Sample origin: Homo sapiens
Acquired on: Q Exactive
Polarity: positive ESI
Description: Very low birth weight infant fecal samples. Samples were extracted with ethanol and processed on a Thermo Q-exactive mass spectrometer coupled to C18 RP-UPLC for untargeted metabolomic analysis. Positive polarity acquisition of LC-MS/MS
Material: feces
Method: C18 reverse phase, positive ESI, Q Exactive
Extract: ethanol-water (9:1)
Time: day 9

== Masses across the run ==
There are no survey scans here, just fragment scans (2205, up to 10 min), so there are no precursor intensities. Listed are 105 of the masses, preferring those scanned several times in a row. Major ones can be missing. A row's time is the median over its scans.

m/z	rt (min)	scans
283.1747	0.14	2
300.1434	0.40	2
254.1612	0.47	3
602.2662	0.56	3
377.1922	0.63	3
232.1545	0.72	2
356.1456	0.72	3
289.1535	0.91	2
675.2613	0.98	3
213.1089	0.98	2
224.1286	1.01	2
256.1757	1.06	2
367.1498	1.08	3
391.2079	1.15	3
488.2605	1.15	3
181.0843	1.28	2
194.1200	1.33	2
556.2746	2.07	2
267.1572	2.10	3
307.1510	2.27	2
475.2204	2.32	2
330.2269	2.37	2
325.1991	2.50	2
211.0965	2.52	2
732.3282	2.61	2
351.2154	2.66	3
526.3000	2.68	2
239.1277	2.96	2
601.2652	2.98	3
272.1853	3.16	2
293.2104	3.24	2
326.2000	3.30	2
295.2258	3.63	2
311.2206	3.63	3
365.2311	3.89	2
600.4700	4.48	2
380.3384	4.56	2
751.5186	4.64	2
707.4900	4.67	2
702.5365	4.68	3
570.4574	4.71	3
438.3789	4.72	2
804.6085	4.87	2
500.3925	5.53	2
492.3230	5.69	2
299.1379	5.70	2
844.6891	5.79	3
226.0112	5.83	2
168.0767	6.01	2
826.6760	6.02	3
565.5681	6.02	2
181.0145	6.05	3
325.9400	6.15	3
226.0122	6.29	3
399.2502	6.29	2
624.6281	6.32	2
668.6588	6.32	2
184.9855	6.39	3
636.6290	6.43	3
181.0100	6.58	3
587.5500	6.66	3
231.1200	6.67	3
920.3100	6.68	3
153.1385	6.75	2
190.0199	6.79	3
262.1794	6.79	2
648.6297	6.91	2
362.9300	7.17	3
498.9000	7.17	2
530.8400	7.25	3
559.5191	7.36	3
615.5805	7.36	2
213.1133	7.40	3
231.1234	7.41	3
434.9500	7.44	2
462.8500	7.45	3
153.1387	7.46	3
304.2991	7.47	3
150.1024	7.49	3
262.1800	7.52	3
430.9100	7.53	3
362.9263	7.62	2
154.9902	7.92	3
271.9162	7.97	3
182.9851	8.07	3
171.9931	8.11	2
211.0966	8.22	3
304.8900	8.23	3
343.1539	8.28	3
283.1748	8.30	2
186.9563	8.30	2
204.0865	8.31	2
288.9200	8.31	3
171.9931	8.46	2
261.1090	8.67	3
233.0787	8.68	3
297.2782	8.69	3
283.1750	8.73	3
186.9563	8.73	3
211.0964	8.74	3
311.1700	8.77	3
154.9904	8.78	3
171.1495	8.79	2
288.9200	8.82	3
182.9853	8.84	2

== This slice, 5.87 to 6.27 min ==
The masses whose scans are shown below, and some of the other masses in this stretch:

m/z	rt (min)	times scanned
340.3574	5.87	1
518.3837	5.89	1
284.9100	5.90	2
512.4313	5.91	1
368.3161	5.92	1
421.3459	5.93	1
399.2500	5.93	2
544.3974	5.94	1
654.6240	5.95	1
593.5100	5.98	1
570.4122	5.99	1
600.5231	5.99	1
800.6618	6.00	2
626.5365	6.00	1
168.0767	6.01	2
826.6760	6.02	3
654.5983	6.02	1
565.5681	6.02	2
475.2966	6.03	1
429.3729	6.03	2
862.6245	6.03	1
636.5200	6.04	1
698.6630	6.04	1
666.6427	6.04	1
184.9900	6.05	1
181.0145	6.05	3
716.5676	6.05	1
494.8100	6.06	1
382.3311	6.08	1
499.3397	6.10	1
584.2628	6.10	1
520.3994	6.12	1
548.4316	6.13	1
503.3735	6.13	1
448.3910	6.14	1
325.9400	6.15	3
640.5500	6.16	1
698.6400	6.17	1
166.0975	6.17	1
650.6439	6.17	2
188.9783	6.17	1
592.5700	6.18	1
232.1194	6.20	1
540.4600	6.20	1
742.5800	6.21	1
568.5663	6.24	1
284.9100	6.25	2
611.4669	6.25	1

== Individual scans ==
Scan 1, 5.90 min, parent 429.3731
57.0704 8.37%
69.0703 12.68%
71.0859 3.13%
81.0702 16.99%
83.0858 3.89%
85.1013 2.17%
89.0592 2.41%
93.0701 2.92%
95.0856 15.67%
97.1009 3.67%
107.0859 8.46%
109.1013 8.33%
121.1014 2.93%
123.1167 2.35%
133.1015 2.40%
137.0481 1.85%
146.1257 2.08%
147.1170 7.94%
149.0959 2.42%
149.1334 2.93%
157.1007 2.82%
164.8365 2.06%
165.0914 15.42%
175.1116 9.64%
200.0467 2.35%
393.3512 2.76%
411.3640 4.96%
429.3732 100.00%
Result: Ion formula C29H49O2+; adduct and structure open. (p = 1.00). Class: Steroids and steroid derivatives.
Annotated peaks: 57.0704: C4H9+; 69.0703: C5H9+; 71.0859: C5H11+; 81.0702: C6H9+; 83.0858: C6H11+; 85.1013: C6H13+; 93.0701: C7H9+; 95.0856: C7H11+; 97.1009: C7H13+; 107.0859: C8H11+; 109.1013: C8H13+; 121.1014: C9H13+; 123.1167: C9H15+; 133.1015: C10H13+; 147.1170: C11H15+; 149.0959: C10H13O+; 149.1334: C11H17+; 157.1007: C12H13+; 165.0914: C10H13O2+; 175.1116: C12H15O+; 393.3512: C29H45+ (2 H2O lost); 411.3640: C29H47O+ (H2O lost); 429.3732: precursor

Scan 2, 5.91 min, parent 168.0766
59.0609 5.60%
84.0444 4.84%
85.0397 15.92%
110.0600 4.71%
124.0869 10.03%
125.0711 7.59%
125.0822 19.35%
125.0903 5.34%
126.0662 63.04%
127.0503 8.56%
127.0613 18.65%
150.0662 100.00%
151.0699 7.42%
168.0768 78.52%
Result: C7H10N3O2+; most likely C7H9N3O2 as [M+H]+. No structure assigned. (p = 0.95).
Annotated peaks: 59.0609: C2H7N2+; 84.0444: C4H6NO+ (C3H4N2O lost); 85.0397: C3H5N2O+ (C4H5NO lost); 110.0600: C6H8NO+ (CH2N2O lost); 124.0869: C6H10N3+ (CO2 lost); 125.0711: C6H9N2O+ (HNCO lost); 126.0662: C5H8N3O+ (C2H2O lost); 127.0503: C5H7N2O2+ (C2H3N lost); 150.0662: C7H8N3O+ (H2O lost); 168.0768: precursor
Structure candidates for C7H9N3O2 [M+H]+, most likely first: N-(6-methoxypyrimidin-4-yl)acetamide, COc1cc(NC(C)=O)ncn1 (6%); CC(=O)c1c(N)nc(C)[nH]c1=O (in silico) (4%); N-(2-methyl-6-oxo-1H-pyrimidin-4-yl)acetamide, CC(=O)Nc1cc(=O)[nH]c(C)n1 (in silico) (3%); not listed (87%)

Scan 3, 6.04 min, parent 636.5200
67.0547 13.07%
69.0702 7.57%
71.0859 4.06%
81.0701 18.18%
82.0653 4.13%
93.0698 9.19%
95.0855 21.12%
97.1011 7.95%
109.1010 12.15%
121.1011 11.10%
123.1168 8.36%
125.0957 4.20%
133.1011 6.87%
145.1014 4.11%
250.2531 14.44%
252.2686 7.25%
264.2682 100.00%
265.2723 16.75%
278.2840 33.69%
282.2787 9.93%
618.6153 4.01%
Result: Tentative composition C38H70NO6+. (p = 0.51).
Annotated peaks: 67.0547: C5H7+; 69.0702: C5H9+; 71.0859: C5H11+; 81.0701: C6H9+; 82.0653: C5H8N+; 93.0698: C7H9+; 95.0855: C7H11+; 97.1011: C7H13+; 109.1010: C8H13+; 121.1011: C9H13+; 123.1168: C9H15+; 125.0957: C8H13O+; 133.1011: C10H13+; 145.1014: C11H13+; 250.2531: C17H32N+; 252.2686: C17H34N+; 264.2682: C18H34N+; 278.2840: C19H36N+; 282.2787: C18H36NO+
Structure candidates for C38H69NO6 [M+H]+, most likely first: CCCCCCCCCCCCCC=CC(O)C(CO)NC(=O)CCCCCCC1C(O)CC(=O)C1C=CC(O)CCCCC (10%); not listed (90%)

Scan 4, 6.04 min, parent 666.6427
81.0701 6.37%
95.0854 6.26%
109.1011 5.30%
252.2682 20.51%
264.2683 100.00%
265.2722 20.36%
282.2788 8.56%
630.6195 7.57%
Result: Probably Cer 42:1;O3, C42H83NO4, as [M+H]+. (p = 0.87).
Annotated peaks: 81.0701: C6H9+; 95.0854: C7H11+; 109.1011: C8H13+; 252.2682: C17H34N+; 264.2683: C18H34N+; 282.2788: C18H36NO+; 630.6195: C42H80NO2+ (2 H2O lost)

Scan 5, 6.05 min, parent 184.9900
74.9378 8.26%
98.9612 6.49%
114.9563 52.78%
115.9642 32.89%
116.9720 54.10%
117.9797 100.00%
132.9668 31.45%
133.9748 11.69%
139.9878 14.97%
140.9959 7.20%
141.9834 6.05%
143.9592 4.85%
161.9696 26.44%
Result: Reads as inorganic or metal-containing ion. (p = 0.80)

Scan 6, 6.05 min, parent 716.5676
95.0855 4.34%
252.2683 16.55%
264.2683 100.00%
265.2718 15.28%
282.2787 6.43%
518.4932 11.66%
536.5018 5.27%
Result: Probably HexCer 34:1;O3, C40H77NO9, as [M+H]+. (p = 0.73).
Annotated peaks: 95.0855: C7H11+; 252.2683: C17H34N+; 264.2683: C18H34N+; 282.2787: C18H36NO+; 518.4932: C34H64NO2+; 536.5018: C34H66NO3+

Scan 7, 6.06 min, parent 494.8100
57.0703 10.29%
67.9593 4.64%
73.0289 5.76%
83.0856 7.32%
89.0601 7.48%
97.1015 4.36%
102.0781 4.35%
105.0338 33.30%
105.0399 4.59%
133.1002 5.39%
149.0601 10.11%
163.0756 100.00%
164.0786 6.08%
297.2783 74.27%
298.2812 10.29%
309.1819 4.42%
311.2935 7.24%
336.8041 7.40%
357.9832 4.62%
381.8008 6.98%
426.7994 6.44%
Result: Low-mass fragments fit 89.0601 C4H9O2+, 83.0856 C6H11+, 73.0289 C3H5O2+, 57.0703 C4H9+. No formula scored well. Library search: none.

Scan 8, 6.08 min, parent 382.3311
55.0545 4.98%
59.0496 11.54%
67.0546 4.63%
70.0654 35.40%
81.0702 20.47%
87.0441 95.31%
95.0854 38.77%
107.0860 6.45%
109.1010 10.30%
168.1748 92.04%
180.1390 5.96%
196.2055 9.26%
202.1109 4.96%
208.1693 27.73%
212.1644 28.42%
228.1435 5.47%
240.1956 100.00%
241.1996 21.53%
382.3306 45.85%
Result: Ranked ion formulas (unconfirmed): C23H44NO3+ 0.87. If right, neutral C23H43NO3, [M+H]+. Assuming C23H44NO3+: peaks explained: 240.1956 C14H26NO2+, 212.1644 C12H22NO2+, 208.1693 C13H22NO+, 196.2055 C13H26N+, 180.1390 C11H18NO+, 168.1748 C11H22N+, 109.1010 C8H13+, 107.0860 C8H11+, 95.0854 C7H11+, 87.0441 C4H7O2+, 81.0702 C6H9+, 70.0654 C4H8N+, 67.0546 C5H7+, 59.0496 C3H7O+, 55.0545 C4H7+. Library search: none.

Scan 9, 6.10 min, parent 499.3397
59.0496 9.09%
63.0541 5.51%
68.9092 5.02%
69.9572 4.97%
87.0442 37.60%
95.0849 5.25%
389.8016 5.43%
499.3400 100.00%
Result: Tentative composition C29H48NaO5+. This ion alone may not settle the call. (p = 0.57).
Annotated peaks: 59.0496: C3H7O+; 87.0442: C4H7O2+; 95.0849: C7H11+; 499.3400: precursor

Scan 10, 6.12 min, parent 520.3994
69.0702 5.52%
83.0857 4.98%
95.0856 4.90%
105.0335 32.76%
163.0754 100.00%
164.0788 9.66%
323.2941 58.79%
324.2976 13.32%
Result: C31H54NO5+; most likely C31H50O5 as [M+NH4]+. No structure assigned. (p = 0.76).
Annotated peaks: 69.0702: C5H9+; 83.0857: C6H11+; 95.0856: C7H11+; 105.0335: C7H5O+; 163.0754: C10H11O2+; 323.2941: C21H39O2+
Structure candidates for C31H50O5 [M+NH4]+, most likely first: CCCCCCCCC=CCCCCCCCC(=O)OCC(C)OCC(C)OC(=O)c1ccccc1 (in silico) (9%); CCCCCCCCC=CCCCCCCCC(=O)OC(C)COC(C)COC(=O)c1ccccc1 (in silico) (6%); not listed (85%)

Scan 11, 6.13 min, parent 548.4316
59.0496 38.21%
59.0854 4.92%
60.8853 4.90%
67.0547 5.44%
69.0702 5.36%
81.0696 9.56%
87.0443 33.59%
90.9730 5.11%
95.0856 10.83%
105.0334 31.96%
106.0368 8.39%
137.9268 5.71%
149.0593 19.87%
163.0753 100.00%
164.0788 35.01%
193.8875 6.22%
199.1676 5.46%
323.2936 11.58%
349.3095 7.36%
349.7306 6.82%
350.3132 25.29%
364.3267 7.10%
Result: Low-mass fragments fit 95.0856 C7H11+, 87.0443 C4H7O2+, 81.0696 C6H9+, 69.0702 C5H9+, 67.0547 C5H7+, 59.0496 C3H7O+. No formula scored well. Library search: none.

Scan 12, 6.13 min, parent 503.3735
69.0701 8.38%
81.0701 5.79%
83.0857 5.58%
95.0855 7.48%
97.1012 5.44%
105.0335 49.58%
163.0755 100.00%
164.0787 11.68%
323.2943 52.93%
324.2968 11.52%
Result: Elutes with scan 10, and the two masses fit one molecule, C31H50O5, as [M+NH4]+ there and [M+H]+ here. That would make the ion C31H51O5+.
Annotated peaks: 69.0701: C5H9+; 81.0701: C6H9+; 83.0857: C6H11+; 95.0855: C7H11+; 97.1012: C7H13+; 105.0335: C7H5O+; 163.0755: C10H11O2+; 323.2943: C21H39O2+

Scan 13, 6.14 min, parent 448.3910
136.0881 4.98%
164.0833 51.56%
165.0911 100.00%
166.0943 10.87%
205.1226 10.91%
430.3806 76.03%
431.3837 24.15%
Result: Neutral losses: H2O to 430.3806. Ranked ion formulas (unconfirmed): C27H50N3O2+ 0.19; C25H55NO3P+ 0.11. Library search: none.

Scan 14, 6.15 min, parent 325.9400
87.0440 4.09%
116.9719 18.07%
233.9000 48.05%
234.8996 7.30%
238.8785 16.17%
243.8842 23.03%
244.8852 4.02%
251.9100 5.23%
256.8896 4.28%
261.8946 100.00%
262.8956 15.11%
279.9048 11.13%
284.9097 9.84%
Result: Reads as inorganic or metal-containing ion. (p = 0.80)

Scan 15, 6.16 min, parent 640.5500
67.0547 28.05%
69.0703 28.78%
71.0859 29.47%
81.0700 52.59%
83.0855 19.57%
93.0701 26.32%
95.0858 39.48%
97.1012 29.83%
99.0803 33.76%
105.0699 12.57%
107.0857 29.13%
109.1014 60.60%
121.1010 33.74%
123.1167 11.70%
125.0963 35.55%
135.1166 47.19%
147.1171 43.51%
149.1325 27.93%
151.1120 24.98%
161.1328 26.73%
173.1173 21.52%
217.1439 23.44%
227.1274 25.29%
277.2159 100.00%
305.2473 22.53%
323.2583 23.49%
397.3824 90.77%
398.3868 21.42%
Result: Tentative composition C38H74NO6+. (p = 0.53).
Annotated peaks: 67.0547: C5H7+; 69.0703: C5H9+; 71.0859: C5H11+; 81.0700: C6H9+; 83.0855: C6H11+; 93.0701: C7H9+; 95.0858: C7H11+; 97.1012: C7H13+; 99.0803: C6H11O+; 105.0699: C8H9+; 107.0857: C8H11+; 109.1014: C8H13+; 121.1010: C9H13+; 123.1167: C9H15+; 125.0963: C8H13O+; 135.1166: C10H15+; 147.1171: C11H15+; 149.1325: C11H17+; 151.1120: C10H15O+; 161.1328: C12H17+; 173.1173: C9H17O3+; 217.1439: C11H21O4+; 227.1274: C12H19O4+; 277.2159: C18H29O2+; 305.2473: C20H33O2+; 323.2583: C20H35O3+

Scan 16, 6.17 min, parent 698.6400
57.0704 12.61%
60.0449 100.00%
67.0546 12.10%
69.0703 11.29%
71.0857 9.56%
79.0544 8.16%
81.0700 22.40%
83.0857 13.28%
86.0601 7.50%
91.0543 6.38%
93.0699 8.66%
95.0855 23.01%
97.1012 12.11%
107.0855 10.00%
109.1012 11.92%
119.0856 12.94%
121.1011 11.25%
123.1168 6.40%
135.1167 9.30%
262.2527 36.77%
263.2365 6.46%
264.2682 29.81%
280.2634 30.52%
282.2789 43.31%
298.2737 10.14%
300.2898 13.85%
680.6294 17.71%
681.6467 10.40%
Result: Neutral losses: H2O to 680.6294. Ranked ion formulas (unconfirmed): C46H84NO3+ 0.60. Assuming C46H84NO3+: fragments: 300.2898 C18H38NO2+, 298.2737 C18H36NO2+, 282.2789 C18H36NO+, 280.2634 C18H34NO+, 264.2682 C18H34N+, 263.2365 C18H31O+, 262.2527 C18H32N+, 135.1167 C10H15+, 123.1168 C9H15+, 121.1011 C9H13+, 119.0856 C9H11+, 109.1012 C8H13+, 107.0855 C8H11+, 97.1012 C7H13+, 95.0855 C7H11+, 93.0699 C7H9+, 91.0543 C7H7+, 86.0601 C4H8NO+, 83.0857 C6H11+, 81.0700 C6H9+, 79.0544 C6H7+, 71.0857 C5H11+, 69.0703 C5H9+, 67.0546 C5H7+, 60.0449 C2H6NO+, 57.0704 C4H9+. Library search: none.

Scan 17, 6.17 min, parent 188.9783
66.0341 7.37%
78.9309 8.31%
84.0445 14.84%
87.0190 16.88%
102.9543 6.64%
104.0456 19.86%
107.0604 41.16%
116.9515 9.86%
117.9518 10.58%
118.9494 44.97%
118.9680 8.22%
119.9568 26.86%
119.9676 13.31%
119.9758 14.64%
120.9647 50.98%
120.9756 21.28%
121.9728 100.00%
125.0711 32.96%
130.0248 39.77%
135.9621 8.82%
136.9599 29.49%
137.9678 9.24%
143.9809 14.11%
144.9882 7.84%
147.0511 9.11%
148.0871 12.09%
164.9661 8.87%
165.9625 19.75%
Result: Reads as inorganic or metal-containing ion. A better scan would help confirm this. (p = 0.78)

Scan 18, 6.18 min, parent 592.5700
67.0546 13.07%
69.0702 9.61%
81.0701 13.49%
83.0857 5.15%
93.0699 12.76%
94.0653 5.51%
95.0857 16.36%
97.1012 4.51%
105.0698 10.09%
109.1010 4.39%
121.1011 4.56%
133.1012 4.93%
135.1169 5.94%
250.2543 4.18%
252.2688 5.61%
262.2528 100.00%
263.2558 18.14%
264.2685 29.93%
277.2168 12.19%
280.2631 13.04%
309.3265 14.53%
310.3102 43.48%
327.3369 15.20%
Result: Tentatively the lipid Cer 38:2;O2 (C38H73NO3, [M+H]+). (p = 0.65).
Annotated peaks: 67.0546: C5H7+; 69.0702: C5H9+; 81.0701: C6H9+; 83.0857: C6H11+; 93.0699: C7H9+; 94.0653: C6H8N+; 95.0857: C7H11+; 97.1012: C7H13+; 105.0698: C8H9+; 109.1010: C8H13+; 121.1011: C9H13+; 133.1012: C10H13+; 135.1169: C10H15+; 250.2543: C17H32N+; 252.2688: C17H34N+; 262.2528: C18H32N+; 264.2685: C18H34N+; 277.2168: C18H29O2+; 280.2631: C18H34NO+; 310.3102: C20H40NO+

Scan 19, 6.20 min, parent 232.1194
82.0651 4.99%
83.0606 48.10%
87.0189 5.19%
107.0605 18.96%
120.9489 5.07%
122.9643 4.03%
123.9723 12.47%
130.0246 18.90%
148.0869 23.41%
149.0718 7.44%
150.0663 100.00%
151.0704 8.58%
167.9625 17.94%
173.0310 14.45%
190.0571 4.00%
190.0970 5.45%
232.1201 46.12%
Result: C11H14N5O+; most likely C11H13N5O as [M+H]+. No structure assigned. (p = 0.84).
Annotated peaks: 82.0651: C5H8N+; 83.0606: C4H7N2+; 107.0605: C6H7N2+; 148.0869: C8H10N3+ (C3H4N2O lost); 149.0718: C8H9N2O+ (C3H5N3 lost); 150.0663: C7H8N3O+ (C4H6N2 lost); 190.0970: C10H12N3O+ (CH2N2 lost); 232.1201: precursor

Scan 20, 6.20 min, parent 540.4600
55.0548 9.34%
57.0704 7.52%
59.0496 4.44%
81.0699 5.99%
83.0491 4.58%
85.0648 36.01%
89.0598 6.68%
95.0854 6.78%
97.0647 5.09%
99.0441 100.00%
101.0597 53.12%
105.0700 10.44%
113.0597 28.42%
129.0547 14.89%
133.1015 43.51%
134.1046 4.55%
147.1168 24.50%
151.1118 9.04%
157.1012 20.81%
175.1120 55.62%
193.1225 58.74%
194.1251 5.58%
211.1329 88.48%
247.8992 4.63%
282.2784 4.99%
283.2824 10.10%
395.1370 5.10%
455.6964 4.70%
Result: Tentative composition C32H62NO5+. (p = 0.58).
Annotated peaks: 55.0548: C4H7+; 57.0704: C4H9+; 59.0496: C3H7O+; 81.0699: C6H9+; 83.0491: C5H7O+; 85.0648: C5H9O+; 95.0854: C7H11+; 97.0647: C6H9O+; 99.0441: C5H7O2+; 101.0597: C5H9O2+; 105.0700: C8H9+; 113.0597: C6H9O2+; 129.0547: C6H9O3+; 133.1015: C10H13+; 147.1168: C11H15+; 151.1118: C10H15O+; 157.1012: C12H13+; 175.1120: C12H15O+; 193.1225: C12H17O2+; 211.1329: C12H19O3+; 282.2784: C18H36NO+

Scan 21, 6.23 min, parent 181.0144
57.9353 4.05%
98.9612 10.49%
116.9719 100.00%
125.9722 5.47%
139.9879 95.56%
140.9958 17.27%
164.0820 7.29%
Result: Reads as inorganic or metal-containing ion. (p = 0.80)

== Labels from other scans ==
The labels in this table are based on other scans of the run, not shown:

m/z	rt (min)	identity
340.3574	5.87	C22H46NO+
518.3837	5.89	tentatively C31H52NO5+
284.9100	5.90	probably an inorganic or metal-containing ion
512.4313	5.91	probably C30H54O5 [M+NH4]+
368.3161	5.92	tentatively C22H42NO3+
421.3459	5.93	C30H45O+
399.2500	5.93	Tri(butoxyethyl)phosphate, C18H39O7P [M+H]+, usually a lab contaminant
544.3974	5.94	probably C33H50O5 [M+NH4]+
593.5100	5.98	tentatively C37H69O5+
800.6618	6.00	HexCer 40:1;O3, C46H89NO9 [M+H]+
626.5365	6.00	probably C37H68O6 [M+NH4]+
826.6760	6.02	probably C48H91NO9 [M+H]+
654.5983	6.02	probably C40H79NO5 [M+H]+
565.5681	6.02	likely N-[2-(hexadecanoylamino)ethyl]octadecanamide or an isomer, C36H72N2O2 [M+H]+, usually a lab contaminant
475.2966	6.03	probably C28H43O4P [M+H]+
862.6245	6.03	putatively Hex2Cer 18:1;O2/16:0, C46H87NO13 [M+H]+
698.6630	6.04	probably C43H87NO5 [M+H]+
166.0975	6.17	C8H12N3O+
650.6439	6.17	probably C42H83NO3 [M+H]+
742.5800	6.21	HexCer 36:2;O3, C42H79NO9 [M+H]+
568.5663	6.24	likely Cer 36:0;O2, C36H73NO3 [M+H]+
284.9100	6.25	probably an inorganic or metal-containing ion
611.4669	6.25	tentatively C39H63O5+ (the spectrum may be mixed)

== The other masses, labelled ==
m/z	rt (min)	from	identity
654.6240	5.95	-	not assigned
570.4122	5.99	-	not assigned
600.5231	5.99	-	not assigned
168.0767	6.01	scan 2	probably C7H9N3O2 [M+H]+
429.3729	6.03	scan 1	C29H49O2+
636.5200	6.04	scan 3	tentatively C38H70NO6+
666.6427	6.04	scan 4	likely Cer 42:1;O3, C42H83NO4 [M+H]+
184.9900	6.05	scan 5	probably an inorganic or metal-containing ion
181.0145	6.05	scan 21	probably an inorganic or metal-containing ion
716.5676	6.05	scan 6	likely HexCer 34:1;O3, C40H77NO9 [M+H]+
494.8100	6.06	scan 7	not assigned
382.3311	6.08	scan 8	not assigned
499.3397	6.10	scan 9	tentatively C29H48NaO5+
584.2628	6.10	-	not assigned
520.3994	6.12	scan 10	probably C31H50O5 [M+NH4]+
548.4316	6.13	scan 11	not assigned
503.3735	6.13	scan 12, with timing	probably [M+H]+ of the molecule that gives 520.3994 (C31H50O5)
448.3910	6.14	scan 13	not assigned
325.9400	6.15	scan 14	probably an inorganic or metal-containing ion
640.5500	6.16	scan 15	tentatively C38H74NO6+
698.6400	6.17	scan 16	not assigned
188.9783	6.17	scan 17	probably an inorganic or metal-containing ion
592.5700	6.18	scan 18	tentatively Cer 38:2;O2, C38H73NO3 [M+H]+
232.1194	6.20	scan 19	probably C11H13N5O [M+H]+
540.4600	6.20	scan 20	tentatively C32H62NO5+

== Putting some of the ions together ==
- At 6.12 min, 2 masses probably come from one molecule, C31H50O5: 520.3994 [M+NH4]+ and 503.3735 [M+H]+.